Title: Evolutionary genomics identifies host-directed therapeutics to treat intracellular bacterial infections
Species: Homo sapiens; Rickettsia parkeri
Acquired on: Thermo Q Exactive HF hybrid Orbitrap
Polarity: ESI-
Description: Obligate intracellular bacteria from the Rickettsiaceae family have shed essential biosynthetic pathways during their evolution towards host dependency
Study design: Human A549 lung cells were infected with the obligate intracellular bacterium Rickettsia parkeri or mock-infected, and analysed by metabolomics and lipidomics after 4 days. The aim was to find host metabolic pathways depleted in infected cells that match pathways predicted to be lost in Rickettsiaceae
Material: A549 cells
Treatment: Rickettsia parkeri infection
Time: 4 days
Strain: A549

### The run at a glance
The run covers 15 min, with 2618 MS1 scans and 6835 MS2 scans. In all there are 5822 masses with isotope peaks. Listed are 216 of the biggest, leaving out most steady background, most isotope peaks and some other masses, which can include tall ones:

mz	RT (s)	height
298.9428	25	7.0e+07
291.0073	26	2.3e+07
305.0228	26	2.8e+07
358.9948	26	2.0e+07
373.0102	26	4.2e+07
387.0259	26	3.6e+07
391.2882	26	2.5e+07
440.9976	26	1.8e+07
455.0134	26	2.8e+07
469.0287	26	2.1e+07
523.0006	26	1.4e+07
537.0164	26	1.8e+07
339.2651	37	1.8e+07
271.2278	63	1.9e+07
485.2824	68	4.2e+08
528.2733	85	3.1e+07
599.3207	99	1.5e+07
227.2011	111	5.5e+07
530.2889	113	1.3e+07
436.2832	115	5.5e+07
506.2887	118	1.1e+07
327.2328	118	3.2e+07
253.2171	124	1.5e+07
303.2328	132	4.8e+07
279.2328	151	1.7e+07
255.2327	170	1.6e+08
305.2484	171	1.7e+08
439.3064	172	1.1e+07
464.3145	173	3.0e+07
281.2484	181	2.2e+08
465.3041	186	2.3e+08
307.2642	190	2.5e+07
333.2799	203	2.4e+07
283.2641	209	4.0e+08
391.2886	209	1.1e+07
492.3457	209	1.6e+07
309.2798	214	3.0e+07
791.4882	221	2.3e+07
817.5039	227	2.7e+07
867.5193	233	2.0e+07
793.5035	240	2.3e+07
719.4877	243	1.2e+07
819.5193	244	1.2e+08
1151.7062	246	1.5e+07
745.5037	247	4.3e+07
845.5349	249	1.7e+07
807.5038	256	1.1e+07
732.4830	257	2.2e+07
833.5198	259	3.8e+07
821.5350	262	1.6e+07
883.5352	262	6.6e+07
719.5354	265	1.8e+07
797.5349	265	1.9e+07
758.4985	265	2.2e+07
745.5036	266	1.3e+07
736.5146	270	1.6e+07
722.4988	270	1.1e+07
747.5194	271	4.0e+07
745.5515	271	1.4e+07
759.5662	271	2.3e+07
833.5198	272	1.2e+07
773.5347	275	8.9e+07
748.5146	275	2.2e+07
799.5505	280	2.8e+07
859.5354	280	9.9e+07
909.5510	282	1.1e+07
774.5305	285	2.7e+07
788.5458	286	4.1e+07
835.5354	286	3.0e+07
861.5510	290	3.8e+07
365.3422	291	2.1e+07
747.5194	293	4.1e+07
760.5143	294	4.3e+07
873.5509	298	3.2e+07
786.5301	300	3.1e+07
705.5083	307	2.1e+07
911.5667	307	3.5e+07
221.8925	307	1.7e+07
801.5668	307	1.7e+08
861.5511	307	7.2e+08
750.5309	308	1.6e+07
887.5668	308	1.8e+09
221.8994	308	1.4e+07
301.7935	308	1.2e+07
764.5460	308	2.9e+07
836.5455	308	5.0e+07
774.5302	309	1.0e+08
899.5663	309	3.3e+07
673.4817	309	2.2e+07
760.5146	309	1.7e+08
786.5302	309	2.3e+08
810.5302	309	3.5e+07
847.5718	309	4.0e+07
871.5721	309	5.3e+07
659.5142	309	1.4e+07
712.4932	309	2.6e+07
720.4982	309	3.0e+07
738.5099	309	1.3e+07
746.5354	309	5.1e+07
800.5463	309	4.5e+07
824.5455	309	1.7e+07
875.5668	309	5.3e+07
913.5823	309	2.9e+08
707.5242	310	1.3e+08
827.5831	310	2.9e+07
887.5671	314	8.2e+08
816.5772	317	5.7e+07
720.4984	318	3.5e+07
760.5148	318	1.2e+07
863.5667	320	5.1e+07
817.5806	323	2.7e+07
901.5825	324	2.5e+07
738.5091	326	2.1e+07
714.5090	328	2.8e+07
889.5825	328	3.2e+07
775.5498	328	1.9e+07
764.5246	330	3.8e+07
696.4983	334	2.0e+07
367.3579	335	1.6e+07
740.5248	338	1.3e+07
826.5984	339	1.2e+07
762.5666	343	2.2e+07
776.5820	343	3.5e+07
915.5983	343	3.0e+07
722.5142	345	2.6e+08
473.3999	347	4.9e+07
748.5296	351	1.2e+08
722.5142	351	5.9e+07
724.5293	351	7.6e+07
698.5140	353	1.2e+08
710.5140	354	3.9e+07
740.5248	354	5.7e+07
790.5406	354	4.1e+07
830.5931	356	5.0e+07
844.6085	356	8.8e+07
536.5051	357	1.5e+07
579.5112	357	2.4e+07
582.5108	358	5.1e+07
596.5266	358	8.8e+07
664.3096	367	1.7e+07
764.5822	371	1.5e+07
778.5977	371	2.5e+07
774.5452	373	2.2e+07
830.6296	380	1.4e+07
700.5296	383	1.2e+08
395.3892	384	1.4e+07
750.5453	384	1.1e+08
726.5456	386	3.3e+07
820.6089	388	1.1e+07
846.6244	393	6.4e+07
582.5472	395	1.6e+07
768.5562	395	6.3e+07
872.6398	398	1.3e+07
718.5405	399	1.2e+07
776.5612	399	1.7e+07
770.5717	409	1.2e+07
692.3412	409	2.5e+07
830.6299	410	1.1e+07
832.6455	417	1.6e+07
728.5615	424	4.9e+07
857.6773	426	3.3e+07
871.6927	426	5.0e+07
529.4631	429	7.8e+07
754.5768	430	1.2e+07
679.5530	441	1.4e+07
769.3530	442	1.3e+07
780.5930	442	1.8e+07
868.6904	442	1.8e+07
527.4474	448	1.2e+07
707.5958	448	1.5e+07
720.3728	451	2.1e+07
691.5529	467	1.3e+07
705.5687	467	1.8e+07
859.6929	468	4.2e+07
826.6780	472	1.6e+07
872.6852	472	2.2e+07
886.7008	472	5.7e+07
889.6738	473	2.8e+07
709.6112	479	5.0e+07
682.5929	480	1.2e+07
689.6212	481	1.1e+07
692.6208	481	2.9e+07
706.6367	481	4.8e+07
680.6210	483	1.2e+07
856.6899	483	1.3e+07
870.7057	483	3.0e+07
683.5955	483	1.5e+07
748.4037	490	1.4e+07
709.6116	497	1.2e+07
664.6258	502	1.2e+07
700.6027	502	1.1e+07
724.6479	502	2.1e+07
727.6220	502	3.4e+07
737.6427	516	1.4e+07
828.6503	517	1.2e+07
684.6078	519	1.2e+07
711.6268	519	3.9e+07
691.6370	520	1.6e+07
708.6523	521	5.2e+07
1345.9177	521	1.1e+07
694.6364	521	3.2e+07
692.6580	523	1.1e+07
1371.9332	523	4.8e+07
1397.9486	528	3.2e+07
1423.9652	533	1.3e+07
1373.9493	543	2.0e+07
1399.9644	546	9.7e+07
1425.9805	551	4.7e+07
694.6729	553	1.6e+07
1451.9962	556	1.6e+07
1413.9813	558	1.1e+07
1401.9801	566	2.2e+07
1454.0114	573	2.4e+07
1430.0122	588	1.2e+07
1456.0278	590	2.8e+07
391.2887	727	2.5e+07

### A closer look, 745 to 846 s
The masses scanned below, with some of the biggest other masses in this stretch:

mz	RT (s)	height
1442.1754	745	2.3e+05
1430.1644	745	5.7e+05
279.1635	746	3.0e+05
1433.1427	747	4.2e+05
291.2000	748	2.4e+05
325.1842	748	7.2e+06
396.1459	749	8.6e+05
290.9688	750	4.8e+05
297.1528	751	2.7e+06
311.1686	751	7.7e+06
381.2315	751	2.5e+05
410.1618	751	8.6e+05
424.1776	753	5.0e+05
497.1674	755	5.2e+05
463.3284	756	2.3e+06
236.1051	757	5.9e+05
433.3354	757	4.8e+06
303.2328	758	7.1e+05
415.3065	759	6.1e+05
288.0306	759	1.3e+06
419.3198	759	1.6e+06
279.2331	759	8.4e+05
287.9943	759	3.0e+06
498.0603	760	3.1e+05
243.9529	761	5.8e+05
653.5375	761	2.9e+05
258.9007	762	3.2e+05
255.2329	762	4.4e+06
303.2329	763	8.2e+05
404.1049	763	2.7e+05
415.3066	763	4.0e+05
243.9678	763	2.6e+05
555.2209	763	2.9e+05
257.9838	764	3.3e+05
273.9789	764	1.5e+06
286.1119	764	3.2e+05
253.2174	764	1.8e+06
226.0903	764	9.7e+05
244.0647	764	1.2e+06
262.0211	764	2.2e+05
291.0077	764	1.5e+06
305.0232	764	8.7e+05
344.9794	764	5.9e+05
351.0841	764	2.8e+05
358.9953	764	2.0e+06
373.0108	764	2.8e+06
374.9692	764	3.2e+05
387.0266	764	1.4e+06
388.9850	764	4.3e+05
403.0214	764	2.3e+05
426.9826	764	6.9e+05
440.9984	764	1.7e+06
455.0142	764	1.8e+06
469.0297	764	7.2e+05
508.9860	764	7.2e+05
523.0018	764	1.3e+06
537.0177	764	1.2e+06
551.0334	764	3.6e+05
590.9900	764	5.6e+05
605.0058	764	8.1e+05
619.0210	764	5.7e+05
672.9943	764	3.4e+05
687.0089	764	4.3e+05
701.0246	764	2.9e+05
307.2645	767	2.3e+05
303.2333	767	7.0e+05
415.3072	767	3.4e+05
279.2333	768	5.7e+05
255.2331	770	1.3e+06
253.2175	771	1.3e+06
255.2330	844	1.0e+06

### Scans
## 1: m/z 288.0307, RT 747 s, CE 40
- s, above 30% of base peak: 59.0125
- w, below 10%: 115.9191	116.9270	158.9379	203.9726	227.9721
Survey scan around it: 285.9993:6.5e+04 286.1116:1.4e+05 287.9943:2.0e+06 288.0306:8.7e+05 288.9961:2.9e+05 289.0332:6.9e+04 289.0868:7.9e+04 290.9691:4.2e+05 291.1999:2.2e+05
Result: Candidate ion formulas, none certain: C9H10N3O6S-, score 0.09. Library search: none. The spectrum may be mixed.

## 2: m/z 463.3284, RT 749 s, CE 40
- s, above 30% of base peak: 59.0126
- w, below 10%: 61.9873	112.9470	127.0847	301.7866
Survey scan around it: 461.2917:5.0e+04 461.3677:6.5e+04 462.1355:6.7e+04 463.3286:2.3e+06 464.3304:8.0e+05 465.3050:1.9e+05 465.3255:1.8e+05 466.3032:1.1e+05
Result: Tentative composition C24H47O8-. A better scan would help confirm this.

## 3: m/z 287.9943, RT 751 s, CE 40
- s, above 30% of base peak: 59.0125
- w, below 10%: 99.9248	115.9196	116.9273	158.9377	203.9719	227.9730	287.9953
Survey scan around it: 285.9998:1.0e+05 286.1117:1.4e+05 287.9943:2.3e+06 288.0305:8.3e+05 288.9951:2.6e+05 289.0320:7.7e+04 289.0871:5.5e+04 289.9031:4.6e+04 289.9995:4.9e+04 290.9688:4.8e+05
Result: Candidate ion formulas, none certain: C8H6N3O7S-, score 0.09. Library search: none.

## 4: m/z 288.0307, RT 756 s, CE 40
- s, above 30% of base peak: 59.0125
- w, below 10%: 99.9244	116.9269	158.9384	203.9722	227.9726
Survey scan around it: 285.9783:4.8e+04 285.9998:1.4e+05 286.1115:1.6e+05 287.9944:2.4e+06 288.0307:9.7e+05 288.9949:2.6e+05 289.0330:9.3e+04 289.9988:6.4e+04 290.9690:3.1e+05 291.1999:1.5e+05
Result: Candidate ion formulas, none certain: C9H10N3O6S-, score 0.13. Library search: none. The spectrum may be mixed.

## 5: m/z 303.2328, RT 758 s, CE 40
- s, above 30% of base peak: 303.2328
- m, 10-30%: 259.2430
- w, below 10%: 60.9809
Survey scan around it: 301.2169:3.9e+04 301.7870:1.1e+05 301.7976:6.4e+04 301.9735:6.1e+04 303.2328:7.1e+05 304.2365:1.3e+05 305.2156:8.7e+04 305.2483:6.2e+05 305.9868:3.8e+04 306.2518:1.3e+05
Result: Ion C20H31O2-, likely [M-H]- of C20H32O2; structure open. A better scan would help confirm this.
Fragment ions: 259.2430 C19H31- (CO2 lost); 303.2328 C20H31O2- precursor

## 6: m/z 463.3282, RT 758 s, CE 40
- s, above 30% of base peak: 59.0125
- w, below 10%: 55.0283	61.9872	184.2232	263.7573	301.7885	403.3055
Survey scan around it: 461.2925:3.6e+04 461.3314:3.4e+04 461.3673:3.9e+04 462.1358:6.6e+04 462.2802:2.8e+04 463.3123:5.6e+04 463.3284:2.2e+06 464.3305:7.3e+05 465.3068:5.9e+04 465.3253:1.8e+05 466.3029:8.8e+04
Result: Tentative composition C24H47O8-. A better scan would help confirm this.

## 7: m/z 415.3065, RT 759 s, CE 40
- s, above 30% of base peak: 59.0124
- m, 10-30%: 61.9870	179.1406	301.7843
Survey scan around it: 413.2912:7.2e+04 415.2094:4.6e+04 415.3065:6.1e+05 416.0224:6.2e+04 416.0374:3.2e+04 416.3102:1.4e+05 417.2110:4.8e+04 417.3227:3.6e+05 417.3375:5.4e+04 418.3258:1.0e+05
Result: Tentative composition C23H43O6-. A better scan would help confirm this.

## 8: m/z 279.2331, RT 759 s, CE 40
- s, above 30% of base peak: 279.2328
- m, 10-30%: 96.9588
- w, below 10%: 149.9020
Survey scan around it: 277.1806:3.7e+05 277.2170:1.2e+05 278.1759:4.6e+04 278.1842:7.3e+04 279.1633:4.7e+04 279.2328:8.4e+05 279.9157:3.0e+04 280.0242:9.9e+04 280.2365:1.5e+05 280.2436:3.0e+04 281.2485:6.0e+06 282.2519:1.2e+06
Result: Composition C18H31O2-; not identified further. A better scan would help confirm this.

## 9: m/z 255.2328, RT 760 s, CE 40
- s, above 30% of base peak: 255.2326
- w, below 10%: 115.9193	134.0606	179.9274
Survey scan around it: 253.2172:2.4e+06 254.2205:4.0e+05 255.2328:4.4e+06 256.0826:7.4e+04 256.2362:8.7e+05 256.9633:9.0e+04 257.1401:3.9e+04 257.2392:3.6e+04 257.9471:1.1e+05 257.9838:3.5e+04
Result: Tentative composition C16H31O2-. A better scan would help confirm this.

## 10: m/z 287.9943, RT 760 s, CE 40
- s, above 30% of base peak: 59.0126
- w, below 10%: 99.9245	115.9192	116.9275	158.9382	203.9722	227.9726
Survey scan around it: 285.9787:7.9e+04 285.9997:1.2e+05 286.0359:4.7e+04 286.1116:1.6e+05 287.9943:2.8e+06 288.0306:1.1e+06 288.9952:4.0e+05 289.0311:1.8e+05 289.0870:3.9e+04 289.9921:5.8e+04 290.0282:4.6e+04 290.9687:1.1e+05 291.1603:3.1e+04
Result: Candidate ion formulas, none certain: C8H6N3O7S-, score 0.08. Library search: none.

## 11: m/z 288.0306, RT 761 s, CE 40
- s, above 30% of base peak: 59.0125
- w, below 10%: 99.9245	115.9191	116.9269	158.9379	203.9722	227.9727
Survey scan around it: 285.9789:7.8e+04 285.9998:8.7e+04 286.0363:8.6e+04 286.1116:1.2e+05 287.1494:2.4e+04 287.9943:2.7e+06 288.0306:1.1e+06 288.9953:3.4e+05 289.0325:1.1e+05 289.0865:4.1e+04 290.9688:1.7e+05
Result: Candidate ion formulas, none certain: C9H10N3O6S-, score 0.25. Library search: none. The spectrum may be mixed.

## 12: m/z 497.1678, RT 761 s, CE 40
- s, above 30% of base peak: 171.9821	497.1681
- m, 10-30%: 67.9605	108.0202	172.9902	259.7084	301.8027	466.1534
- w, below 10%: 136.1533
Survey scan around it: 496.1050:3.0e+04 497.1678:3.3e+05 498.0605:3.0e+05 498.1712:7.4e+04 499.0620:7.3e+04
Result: Composition C24H33O7S2-; not identified further. A better scan would help confirm this.

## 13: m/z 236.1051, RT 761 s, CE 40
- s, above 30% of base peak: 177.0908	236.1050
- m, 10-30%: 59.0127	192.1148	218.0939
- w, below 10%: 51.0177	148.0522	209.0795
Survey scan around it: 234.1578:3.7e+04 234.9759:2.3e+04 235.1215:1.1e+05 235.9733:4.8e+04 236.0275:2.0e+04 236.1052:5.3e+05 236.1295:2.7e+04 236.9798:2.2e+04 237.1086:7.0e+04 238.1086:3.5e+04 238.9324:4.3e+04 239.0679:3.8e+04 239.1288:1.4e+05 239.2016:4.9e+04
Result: Precursor loses H2O to 218.0939, CO2 to 192.1148. Formula: undetermined. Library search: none.

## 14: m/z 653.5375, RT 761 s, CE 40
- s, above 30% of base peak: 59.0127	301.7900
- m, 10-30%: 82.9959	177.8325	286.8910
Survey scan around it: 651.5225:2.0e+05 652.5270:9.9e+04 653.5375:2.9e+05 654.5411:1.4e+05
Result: Tentative composition C39H73O7-. Some main peaks are unassigned, so the spectrum may be mixed.

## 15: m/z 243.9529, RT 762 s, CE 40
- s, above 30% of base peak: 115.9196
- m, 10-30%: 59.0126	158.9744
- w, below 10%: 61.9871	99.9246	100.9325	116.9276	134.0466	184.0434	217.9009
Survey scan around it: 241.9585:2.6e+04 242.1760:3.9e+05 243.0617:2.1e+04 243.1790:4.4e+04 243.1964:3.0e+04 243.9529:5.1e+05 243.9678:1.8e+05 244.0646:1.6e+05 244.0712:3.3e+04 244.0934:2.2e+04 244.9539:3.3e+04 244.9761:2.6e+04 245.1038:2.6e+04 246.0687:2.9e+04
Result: Likely inorganic or metal-containing ion.

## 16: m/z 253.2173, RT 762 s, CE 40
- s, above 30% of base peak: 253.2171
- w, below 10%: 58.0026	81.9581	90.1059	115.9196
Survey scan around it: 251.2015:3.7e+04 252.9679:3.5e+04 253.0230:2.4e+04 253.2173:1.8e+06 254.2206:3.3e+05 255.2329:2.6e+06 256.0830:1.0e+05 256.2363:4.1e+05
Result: Tentative composition C16H29O2-. A better scan would help confirm this.

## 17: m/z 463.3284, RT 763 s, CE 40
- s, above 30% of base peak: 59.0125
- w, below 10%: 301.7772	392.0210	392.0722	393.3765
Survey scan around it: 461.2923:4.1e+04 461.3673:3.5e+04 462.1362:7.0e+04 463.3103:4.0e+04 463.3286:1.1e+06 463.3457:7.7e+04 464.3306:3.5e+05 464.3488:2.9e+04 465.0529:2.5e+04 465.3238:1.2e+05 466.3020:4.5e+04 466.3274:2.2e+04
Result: Tentative composition C24H47O8-.

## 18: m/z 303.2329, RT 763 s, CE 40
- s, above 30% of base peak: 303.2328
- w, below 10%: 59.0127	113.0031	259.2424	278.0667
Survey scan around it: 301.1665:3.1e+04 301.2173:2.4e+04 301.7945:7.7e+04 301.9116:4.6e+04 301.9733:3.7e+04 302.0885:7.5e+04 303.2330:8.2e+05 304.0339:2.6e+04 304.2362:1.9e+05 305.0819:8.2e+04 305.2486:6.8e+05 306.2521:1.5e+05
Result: Composition C20H31O2-; not identified further. A better scan would help confirm this.

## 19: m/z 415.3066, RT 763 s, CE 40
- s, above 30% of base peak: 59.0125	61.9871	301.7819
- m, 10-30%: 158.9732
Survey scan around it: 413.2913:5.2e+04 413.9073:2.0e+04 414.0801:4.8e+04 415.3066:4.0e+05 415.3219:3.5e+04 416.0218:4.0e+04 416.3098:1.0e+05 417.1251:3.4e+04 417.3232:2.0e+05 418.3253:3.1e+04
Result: Tentative composition C23H43O6-. A better scan would help confirm this.

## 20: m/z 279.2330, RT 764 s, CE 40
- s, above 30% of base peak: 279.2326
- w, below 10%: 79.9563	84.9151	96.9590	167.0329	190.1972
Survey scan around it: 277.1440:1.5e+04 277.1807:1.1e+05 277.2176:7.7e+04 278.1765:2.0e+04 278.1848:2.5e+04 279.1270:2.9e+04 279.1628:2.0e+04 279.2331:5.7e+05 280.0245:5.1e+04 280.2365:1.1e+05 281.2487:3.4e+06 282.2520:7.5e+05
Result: Composition C18H31O2-; not identified further. A better scan would help confirm this.

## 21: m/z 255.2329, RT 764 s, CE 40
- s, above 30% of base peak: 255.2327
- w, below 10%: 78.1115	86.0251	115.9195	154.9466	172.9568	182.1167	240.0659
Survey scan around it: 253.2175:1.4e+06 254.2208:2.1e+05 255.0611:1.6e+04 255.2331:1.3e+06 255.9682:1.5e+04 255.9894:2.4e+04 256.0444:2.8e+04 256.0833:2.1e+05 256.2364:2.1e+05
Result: Tentative composition C16H31O2-. A better scan would help confirm this.

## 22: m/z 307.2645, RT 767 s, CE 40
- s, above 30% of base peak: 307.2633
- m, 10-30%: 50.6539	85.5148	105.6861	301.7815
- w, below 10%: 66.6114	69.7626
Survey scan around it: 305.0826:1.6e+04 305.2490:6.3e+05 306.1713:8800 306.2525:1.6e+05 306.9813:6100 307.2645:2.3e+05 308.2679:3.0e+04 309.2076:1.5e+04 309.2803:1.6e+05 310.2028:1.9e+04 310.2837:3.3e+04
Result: Tentative composition C20H35O2-. A better scan would help confirm this.

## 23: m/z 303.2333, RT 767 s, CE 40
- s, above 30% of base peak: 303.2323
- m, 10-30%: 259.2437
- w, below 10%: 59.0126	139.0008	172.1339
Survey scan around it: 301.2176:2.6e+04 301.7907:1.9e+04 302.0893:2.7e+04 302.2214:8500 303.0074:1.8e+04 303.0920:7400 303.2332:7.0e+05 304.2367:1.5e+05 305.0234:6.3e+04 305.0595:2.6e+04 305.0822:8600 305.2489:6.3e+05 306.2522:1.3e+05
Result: Ion C20H31O2-, likely [M-H]- of C20H32O2; structure open.

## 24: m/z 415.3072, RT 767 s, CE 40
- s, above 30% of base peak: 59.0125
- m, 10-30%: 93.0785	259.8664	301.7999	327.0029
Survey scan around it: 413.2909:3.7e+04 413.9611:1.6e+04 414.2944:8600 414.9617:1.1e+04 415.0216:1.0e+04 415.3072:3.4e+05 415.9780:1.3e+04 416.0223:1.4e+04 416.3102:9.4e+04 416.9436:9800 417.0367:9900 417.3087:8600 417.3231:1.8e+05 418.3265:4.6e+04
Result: Tentative composition C23H43O6-.

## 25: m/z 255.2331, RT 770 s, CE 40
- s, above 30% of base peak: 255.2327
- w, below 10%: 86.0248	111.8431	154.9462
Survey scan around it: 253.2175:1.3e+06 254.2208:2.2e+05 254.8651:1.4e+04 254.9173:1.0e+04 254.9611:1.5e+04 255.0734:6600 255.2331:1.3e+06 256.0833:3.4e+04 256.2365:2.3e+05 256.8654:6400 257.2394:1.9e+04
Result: Tentative composition C16H31O2-.

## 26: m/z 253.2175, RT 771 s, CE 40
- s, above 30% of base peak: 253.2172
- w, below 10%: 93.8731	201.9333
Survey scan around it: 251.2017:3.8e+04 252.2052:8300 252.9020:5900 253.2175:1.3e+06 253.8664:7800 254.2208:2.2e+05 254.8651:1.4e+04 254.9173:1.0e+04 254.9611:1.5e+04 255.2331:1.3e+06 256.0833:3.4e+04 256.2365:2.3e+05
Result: Tentative composition C16H29O2-. A better scan would help confirm this.

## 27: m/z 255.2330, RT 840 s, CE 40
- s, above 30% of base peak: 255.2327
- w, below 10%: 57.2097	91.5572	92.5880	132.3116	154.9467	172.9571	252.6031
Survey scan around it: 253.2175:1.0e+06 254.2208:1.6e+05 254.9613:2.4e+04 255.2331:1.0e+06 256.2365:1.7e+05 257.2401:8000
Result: Ion C16H31O2-, likely [M-H]- of C16H32O2; structure open.

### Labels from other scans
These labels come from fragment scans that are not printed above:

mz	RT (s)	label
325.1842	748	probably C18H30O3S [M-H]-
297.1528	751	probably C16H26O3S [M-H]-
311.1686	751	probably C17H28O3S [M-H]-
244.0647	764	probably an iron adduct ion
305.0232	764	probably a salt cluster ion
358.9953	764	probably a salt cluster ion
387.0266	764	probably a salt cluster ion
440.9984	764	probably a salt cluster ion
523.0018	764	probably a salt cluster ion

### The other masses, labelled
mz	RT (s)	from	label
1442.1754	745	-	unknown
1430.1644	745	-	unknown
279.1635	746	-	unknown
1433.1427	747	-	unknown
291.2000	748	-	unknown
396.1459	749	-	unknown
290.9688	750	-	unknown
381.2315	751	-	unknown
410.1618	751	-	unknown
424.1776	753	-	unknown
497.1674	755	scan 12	probably C24H33O7S2-
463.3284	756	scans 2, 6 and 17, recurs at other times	tentatively C24H47O8- (perhaps background, or a peak's tail)
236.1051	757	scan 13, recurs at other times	unknown (perhaps background, or a peak's tail)
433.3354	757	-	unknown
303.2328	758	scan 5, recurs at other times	probably C20H32O2 [M-H]- (perhaps background, or a peak's tail)
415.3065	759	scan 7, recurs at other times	tentatively C23H43O6- (perhaps background, or a peak's tail)
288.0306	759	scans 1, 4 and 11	unknown
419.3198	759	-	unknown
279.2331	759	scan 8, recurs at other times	probably C18H31O2- (perhaps background, or a peak's tail)
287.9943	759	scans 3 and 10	unknown
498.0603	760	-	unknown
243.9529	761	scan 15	probably an inorganic or metal-containing ion
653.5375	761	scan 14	tentatively C39H73O7- (the spectrum may be mixed)
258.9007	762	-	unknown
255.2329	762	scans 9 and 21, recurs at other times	tentatively C16H31O2- (perhaps background, or a peak's tail)
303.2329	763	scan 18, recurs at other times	probably C20H31O2- (perhaps background, or a peak's tail)
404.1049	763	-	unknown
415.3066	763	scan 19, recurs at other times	tentatively C23H43O6- (perhaps background, or a peak's tail)
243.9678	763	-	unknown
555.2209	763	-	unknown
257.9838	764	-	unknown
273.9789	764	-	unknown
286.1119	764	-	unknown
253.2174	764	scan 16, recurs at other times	tentatively C16H29O2- (perhaps background, or a peak's tail)
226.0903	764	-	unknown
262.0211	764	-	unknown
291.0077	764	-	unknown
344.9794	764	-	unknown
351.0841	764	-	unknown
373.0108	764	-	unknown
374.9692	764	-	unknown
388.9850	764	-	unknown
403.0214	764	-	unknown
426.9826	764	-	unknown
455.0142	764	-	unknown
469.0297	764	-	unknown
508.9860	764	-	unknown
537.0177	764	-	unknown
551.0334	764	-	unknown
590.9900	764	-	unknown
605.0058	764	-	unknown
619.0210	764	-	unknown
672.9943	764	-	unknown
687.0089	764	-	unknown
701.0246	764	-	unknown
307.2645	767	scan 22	tentatively C20H35O2-
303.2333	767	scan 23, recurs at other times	probably C20H32O2 [M-H]- (perhaps background, or a peak's tail)
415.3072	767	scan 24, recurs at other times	tentatively C23H43O6- (perhaps background, or a peak's tail)
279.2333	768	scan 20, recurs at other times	probably C18H31O2- (perhaps background, or a peak's tail)
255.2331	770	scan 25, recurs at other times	tentatively C16H31O2- (perhaps background, or a peak's tail)
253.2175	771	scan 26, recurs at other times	tentatively C16H29O2- (perhaps background, or a peak's tail)
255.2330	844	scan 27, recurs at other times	probably C16H32O2 [M-H]- (perhaps background, or a peak's tail)